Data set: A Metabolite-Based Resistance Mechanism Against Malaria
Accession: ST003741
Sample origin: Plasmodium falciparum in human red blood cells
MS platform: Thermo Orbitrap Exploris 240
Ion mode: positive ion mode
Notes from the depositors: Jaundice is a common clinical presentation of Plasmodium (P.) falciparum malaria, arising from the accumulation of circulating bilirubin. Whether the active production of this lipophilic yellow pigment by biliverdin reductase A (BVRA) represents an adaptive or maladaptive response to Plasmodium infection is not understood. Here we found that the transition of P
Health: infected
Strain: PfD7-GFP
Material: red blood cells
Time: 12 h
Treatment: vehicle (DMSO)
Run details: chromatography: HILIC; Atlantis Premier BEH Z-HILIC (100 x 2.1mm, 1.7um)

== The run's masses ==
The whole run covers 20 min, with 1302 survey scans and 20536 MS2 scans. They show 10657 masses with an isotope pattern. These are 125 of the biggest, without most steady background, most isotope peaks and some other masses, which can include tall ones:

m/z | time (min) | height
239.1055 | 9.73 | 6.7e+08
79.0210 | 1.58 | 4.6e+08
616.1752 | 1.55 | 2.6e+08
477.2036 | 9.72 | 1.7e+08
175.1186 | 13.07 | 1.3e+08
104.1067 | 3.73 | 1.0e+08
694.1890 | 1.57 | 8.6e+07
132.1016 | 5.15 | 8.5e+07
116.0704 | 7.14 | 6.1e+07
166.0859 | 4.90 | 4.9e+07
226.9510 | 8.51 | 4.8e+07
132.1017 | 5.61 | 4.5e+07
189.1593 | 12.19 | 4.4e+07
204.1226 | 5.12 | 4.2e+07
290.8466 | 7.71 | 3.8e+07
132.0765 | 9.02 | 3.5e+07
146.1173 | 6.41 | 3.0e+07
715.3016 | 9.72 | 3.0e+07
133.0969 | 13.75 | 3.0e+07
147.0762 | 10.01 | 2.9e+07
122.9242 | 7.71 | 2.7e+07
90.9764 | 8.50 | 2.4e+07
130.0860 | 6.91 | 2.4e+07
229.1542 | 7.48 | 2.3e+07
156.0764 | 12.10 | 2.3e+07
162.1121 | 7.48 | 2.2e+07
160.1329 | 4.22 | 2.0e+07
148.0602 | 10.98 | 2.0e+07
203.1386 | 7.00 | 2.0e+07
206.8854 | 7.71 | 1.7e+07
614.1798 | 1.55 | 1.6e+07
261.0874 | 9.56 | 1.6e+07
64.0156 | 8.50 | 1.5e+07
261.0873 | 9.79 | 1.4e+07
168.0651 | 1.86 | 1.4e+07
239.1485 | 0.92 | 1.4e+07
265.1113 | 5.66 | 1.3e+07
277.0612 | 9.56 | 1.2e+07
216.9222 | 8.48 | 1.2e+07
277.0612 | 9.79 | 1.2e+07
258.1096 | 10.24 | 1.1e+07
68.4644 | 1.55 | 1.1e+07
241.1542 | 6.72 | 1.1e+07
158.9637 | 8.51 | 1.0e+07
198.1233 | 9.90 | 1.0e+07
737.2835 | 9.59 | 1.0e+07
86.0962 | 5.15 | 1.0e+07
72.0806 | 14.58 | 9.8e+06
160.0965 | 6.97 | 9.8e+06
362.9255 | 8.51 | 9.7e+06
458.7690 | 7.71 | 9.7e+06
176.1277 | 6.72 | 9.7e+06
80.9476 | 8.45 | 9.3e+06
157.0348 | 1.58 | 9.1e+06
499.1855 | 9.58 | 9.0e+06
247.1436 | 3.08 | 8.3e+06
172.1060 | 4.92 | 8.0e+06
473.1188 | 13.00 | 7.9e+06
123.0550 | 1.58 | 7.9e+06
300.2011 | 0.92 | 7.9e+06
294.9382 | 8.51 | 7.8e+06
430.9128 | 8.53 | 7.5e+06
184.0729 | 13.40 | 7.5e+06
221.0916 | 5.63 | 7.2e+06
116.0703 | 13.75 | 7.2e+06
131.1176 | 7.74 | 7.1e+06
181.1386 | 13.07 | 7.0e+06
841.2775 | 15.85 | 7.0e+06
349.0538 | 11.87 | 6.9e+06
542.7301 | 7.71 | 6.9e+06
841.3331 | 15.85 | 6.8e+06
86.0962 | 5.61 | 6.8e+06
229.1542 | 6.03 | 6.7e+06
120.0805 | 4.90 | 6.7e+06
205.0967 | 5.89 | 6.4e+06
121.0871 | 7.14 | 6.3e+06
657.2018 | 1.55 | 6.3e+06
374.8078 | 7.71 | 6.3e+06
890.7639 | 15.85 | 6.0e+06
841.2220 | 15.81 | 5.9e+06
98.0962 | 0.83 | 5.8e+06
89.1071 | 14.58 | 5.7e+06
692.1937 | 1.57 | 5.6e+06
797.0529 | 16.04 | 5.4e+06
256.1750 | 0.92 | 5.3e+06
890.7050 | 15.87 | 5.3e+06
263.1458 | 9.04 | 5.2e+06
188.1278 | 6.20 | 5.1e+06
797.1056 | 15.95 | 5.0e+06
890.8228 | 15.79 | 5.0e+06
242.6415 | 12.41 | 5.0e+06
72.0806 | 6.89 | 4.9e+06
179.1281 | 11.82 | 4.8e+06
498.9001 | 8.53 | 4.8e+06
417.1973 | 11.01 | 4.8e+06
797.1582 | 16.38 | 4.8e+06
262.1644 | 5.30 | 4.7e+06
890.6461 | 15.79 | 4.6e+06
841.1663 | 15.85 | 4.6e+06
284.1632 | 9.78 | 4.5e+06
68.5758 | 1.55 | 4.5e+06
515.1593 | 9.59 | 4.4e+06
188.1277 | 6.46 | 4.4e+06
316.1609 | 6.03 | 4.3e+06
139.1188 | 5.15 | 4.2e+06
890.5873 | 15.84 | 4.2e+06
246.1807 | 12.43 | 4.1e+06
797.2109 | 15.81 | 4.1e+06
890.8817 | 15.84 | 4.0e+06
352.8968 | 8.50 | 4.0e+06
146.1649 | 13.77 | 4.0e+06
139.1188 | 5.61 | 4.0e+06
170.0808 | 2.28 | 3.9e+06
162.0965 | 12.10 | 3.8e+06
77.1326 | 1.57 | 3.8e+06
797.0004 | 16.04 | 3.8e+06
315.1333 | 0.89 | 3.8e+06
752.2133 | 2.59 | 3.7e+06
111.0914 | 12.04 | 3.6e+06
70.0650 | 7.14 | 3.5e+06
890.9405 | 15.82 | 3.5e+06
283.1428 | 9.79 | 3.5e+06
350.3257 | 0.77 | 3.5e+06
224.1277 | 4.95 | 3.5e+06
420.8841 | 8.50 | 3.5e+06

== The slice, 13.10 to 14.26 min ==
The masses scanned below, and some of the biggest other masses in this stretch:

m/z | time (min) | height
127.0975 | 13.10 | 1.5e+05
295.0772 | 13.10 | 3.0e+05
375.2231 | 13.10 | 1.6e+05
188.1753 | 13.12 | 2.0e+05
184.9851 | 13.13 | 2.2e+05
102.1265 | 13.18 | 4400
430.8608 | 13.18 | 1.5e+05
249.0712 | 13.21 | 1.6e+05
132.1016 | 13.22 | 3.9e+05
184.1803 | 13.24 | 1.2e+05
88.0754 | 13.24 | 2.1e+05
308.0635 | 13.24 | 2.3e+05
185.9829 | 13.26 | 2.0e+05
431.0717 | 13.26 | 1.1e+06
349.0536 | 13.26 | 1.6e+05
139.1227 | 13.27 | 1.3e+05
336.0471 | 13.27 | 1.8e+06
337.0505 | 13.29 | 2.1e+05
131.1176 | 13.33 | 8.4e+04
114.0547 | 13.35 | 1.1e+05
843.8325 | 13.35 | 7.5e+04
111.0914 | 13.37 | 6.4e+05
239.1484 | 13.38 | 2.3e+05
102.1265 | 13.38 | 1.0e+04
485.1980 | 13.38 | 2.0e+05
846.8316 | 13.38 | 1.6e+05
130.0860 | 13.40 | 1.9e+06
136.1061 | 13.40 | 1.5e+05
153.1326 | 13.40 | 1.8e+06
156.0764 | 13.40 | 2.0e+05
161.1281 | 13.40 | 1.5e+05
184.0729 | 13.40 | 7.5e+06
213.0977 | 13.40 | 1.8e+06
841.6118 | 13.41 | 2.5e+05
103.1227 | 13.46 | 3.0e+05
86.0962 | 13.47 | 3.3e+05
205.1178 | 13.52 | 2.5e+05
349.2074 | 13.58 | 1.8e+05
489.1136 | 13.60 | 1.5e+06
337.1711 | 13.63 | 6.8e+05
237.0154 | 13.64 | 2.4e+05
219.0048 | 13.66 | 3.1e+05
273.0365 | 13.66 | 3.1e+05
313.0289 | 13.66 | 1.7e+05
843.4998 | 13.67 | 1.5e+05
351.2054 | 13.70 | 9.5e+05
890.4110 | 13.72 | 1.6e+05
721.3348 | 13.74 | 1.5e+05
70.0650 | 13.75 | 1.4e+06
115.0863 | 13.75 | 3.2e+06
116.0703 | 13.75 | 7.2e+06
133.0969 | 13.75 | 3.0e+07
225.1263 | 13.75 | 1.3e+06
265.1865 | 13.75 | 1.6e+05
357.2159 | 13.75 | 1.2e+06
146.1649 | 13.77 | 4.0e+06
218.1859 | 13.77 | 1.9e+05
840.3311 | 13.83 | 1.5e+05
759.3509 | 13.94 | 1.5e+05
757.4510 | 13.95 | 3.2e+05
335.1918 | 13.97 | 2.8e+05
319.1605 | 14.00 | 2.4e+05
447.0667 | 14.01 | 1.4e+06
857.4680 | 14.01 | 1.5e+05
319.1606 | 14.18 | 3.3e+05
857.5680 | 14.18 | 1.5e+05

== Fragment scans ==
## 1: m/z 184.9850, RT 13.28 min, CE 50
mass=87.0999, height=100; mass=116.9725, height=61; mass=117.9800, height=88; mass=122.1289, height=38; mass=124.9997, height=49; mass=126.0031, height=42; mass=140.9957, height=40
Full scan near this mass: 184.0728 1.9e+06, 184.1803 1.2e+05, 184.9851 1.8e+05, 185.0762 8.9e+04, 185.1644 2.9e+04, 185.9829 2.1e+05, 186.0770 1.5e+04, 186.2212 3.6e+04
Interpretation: Reads as inorganic or metal-containing ion. This scan alone may not settle the call. (p = 0.78)

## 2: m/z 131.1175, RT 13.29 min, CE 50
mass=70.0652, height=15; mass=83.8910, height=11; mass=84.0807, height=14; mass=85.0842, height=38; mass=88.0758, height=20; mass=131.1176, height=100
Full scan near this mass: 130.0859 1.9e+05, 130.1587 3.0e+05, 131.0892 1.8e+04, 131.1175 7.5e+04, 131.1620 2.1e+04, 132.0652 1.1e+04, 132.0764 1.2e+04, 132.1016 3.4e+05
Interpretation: C6H15N2O+; most likely C6H14N2O as [M+H]+. No structure assigned. (p = 0.80).
Peaks:
  70.0652 C4H8N+ (C2H7NO lost)
  84.0807 C5H10N+ (CH5NO lost)
  88.0758 C4H10NO+ (C2H5N lost)
  131.1176 precursor
Structure candidates for C6H14N2O [M+H]+, most likely first:
  1-Piperazineethanol, OCCN1CCNCC1: 9%
  [3-(aminomethyl)-1-methylazetidin-3-yl]methanol, CN1CC(CN)(CO)C1: 3%
  none of these: 88%

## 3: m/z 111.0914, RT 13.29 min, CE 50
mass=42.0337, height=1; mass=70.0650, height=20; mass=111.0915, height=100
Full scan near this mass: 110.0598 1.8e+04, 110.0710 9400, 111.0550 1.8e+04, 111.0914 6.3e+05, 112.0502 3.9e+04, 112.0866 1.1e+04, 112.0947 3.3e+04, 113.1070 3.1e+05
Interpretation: The ion is C6H11N2+. This scan alone may not settle the call. (p = 0.97).
Peaks:
  42.0337 C2H4N+ (C4H7N lost)
  70.0650 C4H8N+ (C2H3N lost)
  111.0915 precursor

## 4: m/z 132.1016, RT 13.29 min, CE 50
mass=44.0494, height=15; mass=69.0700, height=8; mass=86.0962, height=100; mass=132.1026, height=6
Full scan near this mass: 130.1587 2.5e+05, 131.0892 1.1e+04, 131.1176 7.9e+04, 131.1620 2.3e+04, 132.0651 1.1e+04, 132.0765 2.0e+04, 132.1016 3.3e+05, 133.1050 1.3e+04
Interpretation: [M+H]+ of C6H13NO2; probably Leucine, CC(C)CC(N)C(=O)O or a near isomer. (p = 0.82). Class: Carboxylic acids and derivatives.
Peaks:
  44.0494 C2H6N+ (C4H8O2 lost)
  69.0700 C5H9+ (CH5NO2 lost)
  86.0962 C5H12N+ (CH2O2 lost)
  132.1026 precursor

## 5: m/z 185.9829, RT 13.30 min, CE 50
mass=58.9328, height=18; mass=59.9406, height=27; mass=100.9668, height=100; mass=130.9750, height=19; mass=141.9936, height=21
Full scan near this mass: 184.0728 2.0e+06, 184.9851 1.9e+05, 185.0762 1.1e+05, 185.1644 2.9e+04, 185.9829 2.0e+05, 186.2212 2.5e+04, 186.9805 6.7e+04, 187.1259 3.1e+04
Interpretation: Tentative composition C4H5NNaO4S+. (p = 0.60).
Peaks:
  100.9668 CH2NaO2S+ (C3H3NO2 lost)
  141.9936 C3H5NNaO2S+ (CO2 lost)

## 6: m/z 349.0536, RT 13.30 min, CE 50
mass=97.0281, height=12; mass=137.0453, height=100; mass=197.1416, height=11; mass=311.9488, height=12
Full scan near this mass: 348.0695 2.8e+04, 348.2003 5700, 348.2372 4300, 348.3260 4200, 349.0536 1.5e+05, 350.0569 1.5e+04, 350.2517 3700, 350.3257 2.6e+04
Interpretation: [M+H]+ of C10H13N4O8P; probably Inosine-5'-monophosphate, O=c1nc[nH]c2c1ncn2C1OC(COP(=O)(O)O)C(O)C1O or a near isomer. (p = 0.75).
Peaks:
  97.0281 C5H5O2+
  137.0453 C5H5N4O+
Structure candidates for C10H13N4O8P [M+H]+, most likely first:
  Inosine-5'-monophosphate, O=c1nc[nH]c2c1ncn2C1OC(COP(=O)(O)O)C(O)C1O: 49%
  Inosine 2'-phosphate, O=c1nc[nH]c2c1ncn2C1OC(CO)C(O)C1OP(=O)(O)O: 6%
  O=P(O)(O)OCC1OC(n2cnc3nc(O)ncc32)C(O)C1O: 6%
  none of these: 39%

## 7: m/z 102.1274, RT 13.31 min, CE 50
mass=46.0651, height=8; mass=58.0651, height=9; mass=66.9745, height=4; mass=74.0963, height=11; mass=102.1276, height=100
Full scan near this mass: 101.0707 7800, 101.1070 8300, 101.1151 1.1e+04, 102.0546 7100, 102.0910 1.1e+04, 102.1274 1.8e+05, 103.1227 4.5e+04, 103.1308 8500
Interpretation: [M+H]+ of C6H15N, probably Triethylamine, CCN(CC)CC. (p = 0.71).
Peaks:
  46.0651 C2H8N+ (C4H8 lost)
  58.0651 C3H8N+ (C3H8 lost)
  74.0963 C4H12N+ (C2H4 lost)
  102.1276 precursor
Structure candidates for C6H15N [M+H]+, most likely first:
  Triethylamine, CCN(CC)CC: 71%
  none of these: 29%

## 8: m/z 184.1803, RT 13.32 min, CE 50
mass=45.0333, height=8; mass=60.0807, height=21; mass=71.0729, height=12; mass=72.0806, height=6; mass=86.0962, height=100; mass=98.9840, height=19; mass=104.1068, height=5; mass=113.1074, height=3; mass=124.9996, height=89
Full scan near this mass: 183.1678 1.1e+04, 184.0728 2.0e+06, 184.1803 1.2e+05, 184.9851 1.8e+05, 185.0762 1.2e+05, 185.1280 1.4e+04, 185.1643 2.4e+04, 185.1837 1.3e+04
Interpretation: Tentative composition C10H22N3+. (p = 0.84) The spectrum may be mixed.
Peaks:
  60.0807 C3H10N+
  72.0806 C4H10N+
  86.0962 C5H12N+ (C5H10N2 lost)

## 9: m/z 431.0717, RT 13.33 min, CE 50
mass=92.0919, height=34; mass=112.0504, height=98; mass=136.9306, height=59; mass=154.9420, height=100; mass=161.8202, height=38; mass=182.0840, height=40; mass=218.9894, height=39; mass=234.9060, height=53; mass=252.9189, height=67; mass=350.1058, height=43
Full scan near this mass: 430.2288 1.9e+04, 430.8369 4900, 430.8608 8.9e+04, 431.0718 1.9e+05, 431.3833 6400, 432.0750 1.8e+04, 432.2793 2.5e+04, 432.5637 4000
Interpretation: Reads as inorganic or metal-containing ion. This scan alone may not settle the call. (p = 0.78)

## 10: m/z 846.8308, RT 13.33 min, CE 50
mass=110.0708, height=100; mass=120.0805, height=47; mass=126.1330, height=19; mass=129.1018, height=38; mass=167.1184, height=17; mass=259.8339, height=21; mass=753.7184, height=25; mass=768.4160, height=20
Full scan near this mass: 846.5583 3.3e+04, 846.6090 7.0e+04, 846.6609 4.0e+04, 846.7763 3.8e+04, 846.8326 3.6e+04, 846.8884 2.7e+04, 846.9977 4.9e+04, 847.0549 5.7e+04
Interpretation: Small ions: 129.1018 C6H13N2O+, 120.0805 C8H10N+, 110.0708 C5H8N3+. Commonly read as 120.0805 (phenylalanine immonium), 110.0708 (histidine immonium), though other structures fit. The spectrum may be mixed.

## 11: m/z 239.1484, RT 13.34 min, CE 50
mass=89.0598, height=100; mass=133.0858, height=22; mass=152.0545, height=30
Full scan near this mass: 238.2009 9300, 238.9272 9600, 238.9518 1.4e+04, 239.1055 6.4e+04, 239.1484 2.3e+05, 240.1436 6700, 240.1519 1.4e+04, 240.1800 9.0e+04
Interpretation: C10H23O6+; most likely C10H22O6 as [M+H]+. No structure assigned. (p = 0.72).
Peaks:
  89.0598 C4H9O2+
  133.0858 C6H13O3+
Structure candidates for C10H22O6 [M+H]+, most likely first:
  pentaethylene glycol, OCCOCCOCCOCCOCCO: 45%
  none of these: 55%

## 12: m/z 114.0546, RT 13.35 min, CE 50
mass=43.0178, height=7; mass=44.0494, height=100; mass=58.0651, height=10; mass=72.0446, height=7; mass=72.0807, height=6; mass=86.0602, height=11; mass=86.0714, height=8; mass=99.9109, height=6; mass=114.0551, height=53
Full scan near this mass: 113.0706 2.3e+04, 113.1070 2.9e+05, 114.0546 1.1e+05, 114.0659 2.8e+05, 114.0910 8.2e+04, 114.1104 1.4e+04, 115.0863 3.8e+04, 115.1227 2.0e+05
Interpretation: The ion is C5H8NO2+. (p = 1.00) The spectrum may be mixed.
Peaks:
  43.0178 C2H3O+ (C3H5NO lost)
  44.0494 C2H6N+ (C3H2O2 lost)
  58.0651 C3H8N+ (C2O2 lost)
  72.0446 C3H6NO+ (C2H2O lost)
  86.0602 C4H8NO+ (CO lost)
  114.0551 precursor
Structure candidates, most likely first:
  N-acetylalanine, CC(=O)NC(C)C(=O)O as [M+H-H2O]+: 27%
  1-methylpyrrole-2,4-diol, Cn1cc(O)cc1O as [M+H]+: 4%
  none of these: 69%

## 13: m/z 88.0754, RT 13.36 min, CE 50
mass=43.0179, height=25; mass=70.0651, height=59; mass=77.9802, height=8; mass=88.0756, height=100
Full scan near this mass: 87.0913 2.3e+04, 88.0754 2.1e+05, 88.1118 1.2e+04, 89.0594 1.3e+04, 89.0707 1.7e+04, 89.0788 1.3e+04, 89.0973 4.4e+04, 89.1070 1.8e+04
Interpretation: C4H10NO+; most likely C4H9NO as [M+H]+. No structure assigned. (p = 0.83).
Peaks:
  43.0179 C2H3O+ (C2H7N lost)
  70.0651 C4H8N+ (H2O lost)
  88.0756 precursor
Structure candidates for C4H9NO [M+H]+, most likely first:
  2-(1-Aziridinyl)ethanol, OCCN1CC1: 24%
  none of these: 76%

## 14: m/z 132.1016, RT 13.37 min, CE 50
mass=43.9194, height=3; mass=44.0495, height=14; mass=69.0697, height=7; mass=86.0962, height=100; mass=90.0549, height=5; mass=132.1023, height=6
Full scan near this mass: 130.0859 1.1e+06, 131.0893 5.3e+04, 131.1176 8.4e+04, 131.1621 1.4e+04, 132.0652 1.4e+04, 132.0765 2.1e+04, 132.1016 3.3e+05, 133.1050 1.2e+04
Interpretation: [M+H]+ of C6H13NO2; probably Leucine, CC(C)CC(N)C(=O)O or a near isomer. (p = 0.82).
Peaks:
  44.0495 C2H6N+ (C4H8O2 lost)
  69.0697 C5H9+ (CH5NO2 lost)
  86.0962 C5H12N+ (CH2O2 lost)
  90.0549 C3H8NO2+ (C3H6 lost)
  132.1023 precursor

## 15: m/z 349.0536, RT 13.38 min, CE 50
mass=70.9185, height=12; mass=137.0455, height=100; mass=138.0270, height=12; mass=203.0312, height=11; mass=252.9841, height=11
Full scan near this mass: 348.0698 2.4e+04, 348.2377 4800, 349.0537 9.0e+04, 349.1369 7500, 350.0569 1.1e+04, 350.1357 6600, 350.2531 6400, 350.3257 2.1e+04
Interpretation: Tentatively Inosine-5'-monophosphate, O=c1nc[nH]c2c1ncn2C1OC(COP(=O)(O)O)C(O)C1O or a related isomer (C10H13N4O8P, [M+H]+). (p = 0.67).
Peaks:
  137.0455 C5H5N4O+
Structure candidates for C10H13N4O8P [M+H]+, most likely first:
  Inosine-5'-monophosphate, O=c1nc[nH]c2c1ncn2C1OC(COP(=O)(O)O)C(O)C1O: 43%
  Inosine 2'-phosphate, O=c1nc[nH]c2c1ncn2C1OC(CO)C(O)C1OP(=O)(O)O: 3%
  none of these: 54%

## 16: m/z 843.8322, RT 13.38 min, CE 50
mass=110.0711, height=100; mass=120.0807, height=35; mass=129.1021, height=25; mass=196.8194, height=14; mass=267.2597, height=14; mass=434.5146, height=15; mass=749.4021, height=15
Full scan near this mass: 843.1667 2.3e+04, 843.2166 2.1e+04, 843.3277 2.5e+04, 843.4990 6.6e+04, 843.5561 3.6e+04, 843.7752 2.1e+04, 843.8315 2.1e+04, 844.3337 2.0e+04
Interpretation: Small ions: 129.1021 C6H13N2O+, 120.0807 C8H10N+, 110.0711 C5H8N3+. Commonly read as 120.0807 (phenylalanine immonium), 110.0711 (histidine immonium), though other structures fit. The spectrum may be mixed.

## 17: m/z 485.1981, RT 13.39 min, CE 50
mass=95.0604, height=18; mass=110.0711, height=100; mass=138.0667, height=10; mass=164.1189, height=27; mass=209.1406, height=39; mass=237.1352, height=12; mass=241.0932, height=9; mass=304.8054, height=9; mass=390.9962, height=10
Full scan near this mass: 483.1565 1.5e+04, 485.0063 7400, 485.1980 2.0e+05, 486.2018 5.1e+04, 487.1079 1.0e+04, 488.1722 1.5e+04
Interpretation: C19H29N6O9+; most likely C19H28N6O9 as [M+H]+. No structure assigned. (p = 0.97). Class: Polypeptides.
Peaks:
  95.0604 C5H7N2+
  110.0711 C5H8N3+
  138.0667 C6H8N3O+
  164.1189 C9H14N3+
  209.1406 C12H19NO2+•
  237.1352 C11H17N4O2+
  241.0932 C9H13N4O4+
Structure candidates for C19H28N6O9 [M+H]+, most likely first:
  CC(C)C(NC(=O)C(N)Cc1cnc[nH]1)C(=O)NC(CC(=O)O)C(=O)NC(CC(=O)O)C(=O)O (in silico): 14%
  none of these: 86%

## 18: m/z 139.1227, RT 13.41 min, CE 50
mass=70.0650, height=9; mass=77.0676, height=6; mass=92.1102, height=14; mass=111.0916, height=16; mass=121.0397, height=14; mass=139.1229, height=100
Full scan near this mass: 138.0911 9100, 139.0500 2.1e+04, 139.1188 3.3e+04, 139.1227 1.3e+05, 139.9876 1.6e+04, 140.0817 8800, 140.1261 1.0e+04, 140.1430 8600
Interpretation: The ion is C8H15N2+.

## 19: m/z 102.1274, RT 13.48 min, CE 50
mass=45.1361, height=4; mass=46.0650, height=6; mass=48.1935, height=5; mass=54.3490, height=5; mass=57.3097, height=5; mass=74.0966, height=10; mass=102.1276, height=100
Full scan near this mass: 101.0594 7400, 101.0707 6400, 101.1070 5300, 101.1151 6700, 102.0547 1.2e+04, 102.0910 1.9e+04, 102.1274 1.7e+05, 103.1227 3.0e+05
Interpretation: The ion is C6H16N+. This scan alone may not settle the call.

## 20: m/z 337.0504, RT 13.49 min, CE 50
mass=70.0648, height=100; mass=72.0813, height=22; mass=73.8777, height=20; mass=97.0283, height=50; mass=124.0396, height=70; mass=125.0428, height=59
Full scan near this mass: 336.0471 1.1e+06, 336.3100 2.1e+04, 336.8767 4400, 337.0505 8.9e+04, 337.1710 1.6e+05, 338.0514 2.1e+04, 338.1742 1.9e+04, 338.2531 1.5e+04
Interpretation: [M+H]+ of C11H14NO9P, probably nicotinate mononucleotide, O=C([O-])c1ccc[n+](C2OC(COP(=O)(O)O)C(O)C2O)c1. What was isolated is the M+1 isotope of that ion. (p = 0.84) The spectrum may be mixed.

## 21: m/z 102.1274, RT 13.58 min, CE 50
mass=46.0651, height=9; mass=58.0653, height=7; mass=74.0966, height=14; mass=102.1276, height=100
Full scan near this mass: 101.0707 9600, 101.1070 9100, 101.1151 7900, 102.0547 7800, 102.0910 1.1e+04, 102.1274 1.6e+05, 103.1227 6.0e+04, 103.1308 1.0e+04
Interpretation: [M+H]+ of C6H15N, probably Triethylamine, CCN(CC)CC. (p = 0.71).
Peaks:
  46.0651 C2H8N+ (C4H8 lost)
  58.0653 C3H8N+ (C3H8 lost)
  74.0966 C4H12N+ (C2H4 lost)
  102.1276 precursor
Structure candidates for C6H15N [M+H]+, most likely first:
  Triethylamine, CCN(CC)CC: 71%
  none of these: 29%

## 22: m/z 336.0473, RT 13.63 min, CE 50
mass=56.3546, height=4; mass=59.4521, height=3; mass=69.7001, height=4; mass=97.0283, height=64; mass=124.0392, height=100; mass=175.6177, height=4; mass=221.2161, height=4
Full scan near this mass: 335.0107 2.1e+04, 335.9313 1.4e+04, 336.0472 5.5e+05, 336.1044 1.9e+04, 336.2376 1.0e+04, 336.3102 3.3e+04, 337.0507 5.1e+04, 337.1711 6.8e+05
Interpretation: [M+H]+ of C11H14NO9P, probably nicotinate mononucleotide, O=C([O-])c1ccc[n+](C2OC(COP(=O)(O)O)C(O)C2O)c1. (p = 0.84).
Peaks:
  97.0283 C5H5O2+
  124.0392 C6H6NO2+
Structure candidates for C11H14NO9P [M+H]+, most likely first:
  nicotinate mononucleotide, O=C([O-])c1ccc[n+](C2OC(COP(=O)(O)O)C(O)C2O)c1: 84%
  none of these: 16%

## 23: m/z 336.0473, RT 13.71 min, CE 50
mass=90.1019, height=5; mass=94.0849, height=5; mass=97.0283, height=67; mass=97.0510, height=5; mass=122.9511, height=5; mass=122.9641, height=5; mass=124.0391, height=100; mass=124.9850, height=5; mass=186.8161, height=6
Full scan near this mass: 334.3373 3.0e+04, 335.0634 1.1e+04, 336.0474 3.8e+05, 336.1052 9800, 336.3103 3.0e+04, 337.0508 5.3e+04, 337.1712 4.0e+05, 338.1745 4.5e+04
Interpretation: [M+H]+ of C11H14NO9P, probably nicotinate mononucleotide, O=C([O-])c1ccc[n+](C2OC(COP(=O)(O)O)C(O)C2O)c1. (p = 0.83).
Peaks:
  97.0283 C5H5O2+
  124.0391 C6H6NO2+
Structure candidates for C11H14NO9P [M+H]+, most likely first:
  nicotinate mononucleotide, O=C([O-])c1ccc[n+](C2OC(COP(=O)(O)O)C(O)C2O)c1: 83%
  none of these: 17%

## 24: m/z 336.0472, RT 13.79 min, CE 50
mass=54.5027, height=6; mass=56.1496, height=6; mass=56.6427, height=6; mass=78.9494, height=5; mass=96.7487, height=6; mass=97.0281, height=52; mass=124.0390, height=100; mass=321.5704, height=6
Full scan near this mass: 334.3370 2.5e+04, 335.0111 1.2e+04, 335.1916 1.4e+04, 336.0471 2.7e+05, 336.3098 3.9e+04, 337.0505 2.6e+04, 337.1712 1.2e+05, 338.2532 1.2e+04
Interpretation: C11H14NO9P, seen as [M+H]+; assigned to nicotinate mononucleotide, O=C([O-])c1ccc[n+](C2OC(COP(=O)(O)O)C(O)C2O)c1. (p = 0.96).
Peaks:
  97.0281 C5H5O2+
  124.0390 C6H6NO2+
Structure candidates for C11H14NO9P [M+H]+, most likely first:
  nicotinate mononucleotide, O=C([O-])c1ccc[n+](C2OC(COP(=O)(O)O)C(O)C2O)c1: 96%
  none of these: 4%

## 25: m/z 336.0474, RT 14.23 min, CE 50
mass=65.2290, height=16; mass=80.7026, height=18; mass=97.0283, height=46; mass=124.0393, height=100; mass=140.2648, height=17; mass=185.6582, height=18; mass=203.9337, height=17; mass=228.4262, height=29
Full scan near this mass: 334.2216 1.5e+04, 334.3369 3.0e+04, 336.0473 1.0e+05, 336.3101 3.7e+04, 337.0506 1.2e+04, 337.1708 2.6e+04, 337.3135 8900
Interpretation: C11H14NO9P, seen as [M+H]+; assigned to nicotinate mononucleotide, O=C([O-])c1ccc[n+](C2OC(COP(=O)(O)O)C(O)C2O)c1. (p = 0.95).
Peaks:
  97.0283 C5H5O2+
  124.0393 C6H6NO2+
Structure candidates for C11H14NO9P [M+H]+, most likely first:
  nicotinate mononucleotide, O=C([O-])c1ccc[n+](C2OC(COP(=O)(O)O)C(O)C2O)c1: 95%
  none of these: 5%

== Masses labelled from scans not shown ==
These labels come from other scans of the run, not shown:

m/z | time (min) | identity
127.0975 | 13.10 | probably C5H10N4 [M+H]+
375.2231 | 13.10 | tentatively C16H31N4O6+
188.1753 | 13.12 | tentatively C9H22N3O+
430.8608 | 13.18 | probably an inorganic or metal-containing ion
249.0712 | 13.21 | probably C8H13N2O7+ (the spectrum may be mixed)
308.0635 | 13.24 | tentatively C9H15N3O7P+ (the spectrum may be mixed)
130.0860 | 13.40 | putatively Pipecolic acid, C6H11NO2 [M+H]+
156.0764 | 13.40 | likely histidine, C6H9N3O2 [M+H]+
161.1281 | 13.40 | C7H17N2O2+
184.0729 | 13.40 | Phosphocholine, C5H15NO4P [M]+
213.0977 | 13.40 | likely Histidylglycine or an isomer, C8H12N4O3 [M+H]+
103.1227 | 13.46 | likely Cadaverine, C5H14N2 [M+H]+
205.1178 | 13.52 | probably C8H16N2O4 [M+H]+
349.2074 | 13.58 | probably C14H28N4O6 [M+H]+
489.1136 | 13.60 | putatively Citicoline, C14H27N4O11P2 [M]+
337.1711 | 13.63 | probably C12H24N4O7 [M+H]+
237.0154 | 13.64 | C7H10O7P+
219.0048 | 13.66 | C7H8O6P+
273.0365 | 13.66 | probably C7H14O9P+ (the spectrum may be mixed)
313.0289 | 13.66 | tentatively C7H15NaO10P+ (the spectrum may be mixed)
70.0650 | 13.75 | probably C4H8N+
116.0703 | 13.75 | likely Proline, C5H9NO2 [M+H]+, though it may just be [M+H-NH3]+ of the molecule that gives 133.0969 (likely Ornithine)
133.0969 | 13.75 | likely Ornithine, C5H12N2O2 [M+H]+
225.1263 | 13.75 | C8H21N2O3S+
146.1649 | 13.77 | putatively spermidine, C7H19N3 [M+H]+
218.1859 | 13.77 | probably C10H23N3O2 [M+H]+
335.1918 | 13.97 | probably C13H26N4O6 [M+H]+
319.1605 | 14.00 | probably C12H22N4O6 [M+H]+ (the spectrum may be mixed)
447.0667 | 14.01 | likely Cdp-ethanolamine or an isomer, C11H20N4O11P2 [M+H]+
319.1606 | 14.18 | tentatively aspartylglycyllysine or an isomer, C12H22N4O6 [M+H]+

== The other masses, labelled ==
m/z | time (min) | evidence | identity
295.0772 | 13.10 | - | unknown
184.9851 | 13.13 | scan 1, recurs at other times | probably an inorganic or metal-containing ion (perhaps background, or a peak's tail)
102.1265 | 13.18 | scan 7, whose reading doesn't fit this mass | unknown
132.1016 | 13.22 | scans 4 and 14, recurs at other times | likely Leucine or an isomer, C6H13NO2 [M+H]+ (perhaps background, or a peak's tail)
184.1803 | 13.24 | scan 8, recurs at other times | tentatively C10H22N3+ (the spectrum may be mixed) (perhaps background, or a peak's tail)
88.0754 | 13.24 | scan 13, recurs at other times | probably C4H9NO [M+H]+ (perhaps background, or a peak's tail)
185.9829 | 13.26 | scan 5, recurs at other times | tentatively C4H5NNaO4S+ (perhaps background, or a peak's tail)
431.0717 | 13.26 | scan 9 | probably an inorganic or metal-containing ion
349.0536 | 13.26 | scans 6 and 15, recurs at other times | likely Inosine-5'-monophosphate or an isomer, C10H13N4O8P [M+H]+ (perhaps background, or a peak's tail)
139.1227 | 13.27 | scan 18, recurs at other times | probably C8H15N2+ (perhaps background, or a peak's tail)
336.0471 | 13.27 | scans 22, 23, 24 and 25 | likely nicotinate mononucleotide, C11H14NO9P [M+H]+
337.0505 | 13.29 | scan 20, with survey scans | probably an isotope peak of 336.0471
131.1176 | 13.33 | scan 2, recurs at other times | probably C6H14N2O [M+H]+ (perhaps background, or a peak's tail)
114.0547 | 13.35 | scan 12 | C5H8NO2+ (the spectrum may be mixed)
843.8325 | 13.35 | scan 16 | unknown
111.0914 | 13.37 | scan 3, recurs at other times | probably C6H11N2+ (perhaps background, or a peak's tail)
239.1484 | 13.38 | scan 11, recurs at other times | probably C10H22O6 [M+H]+ (perhaps background, or a peak's tail)
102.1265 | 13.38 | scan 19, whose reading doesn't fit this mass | unknown
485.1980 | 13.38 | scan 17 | probably C19H28N6O9 [M+H]+
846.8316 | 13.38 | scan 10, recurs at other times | unknown (perhaps background, or a peak's tail)
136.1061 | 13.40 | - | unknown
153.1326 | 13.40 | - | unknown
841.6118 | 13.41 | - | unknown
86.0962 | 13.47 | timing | probably [M+H-NH3]+ of the molecule that gives 103.1227 (likely Cadaverine)
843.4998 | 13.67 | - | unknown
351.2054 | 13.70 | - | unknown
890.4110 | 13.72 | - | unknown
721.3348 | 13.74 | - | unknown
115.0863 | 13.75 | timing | probably [M+H-H2O]+ of the molecule that gives 133.0969 (likely Ornithine)
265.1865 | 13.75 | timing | probably [2M+H]+ of the molecule that gives 133.0969 (likely Ornithine)
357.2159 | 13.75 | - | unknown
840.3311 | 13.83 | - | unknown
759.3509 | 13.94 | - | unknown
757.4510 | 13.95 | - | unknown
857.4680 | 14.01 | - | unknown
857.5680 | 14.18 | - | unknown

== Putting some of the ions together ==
- At 13.46 min, 2 masses probably come from one molecule, likely Cadaverine (C5H14N2): 103.1227 [M+H]+ and 86.0962 [M+H-NH3]+.
- At 13.75 min, 3 masses probably come from one molecule, likely Ornithine (C5H12N2O2): 133.0969 [M+H]+, 115.0863 [M+H-H2O]+ and 265.1865 [2M+H]+.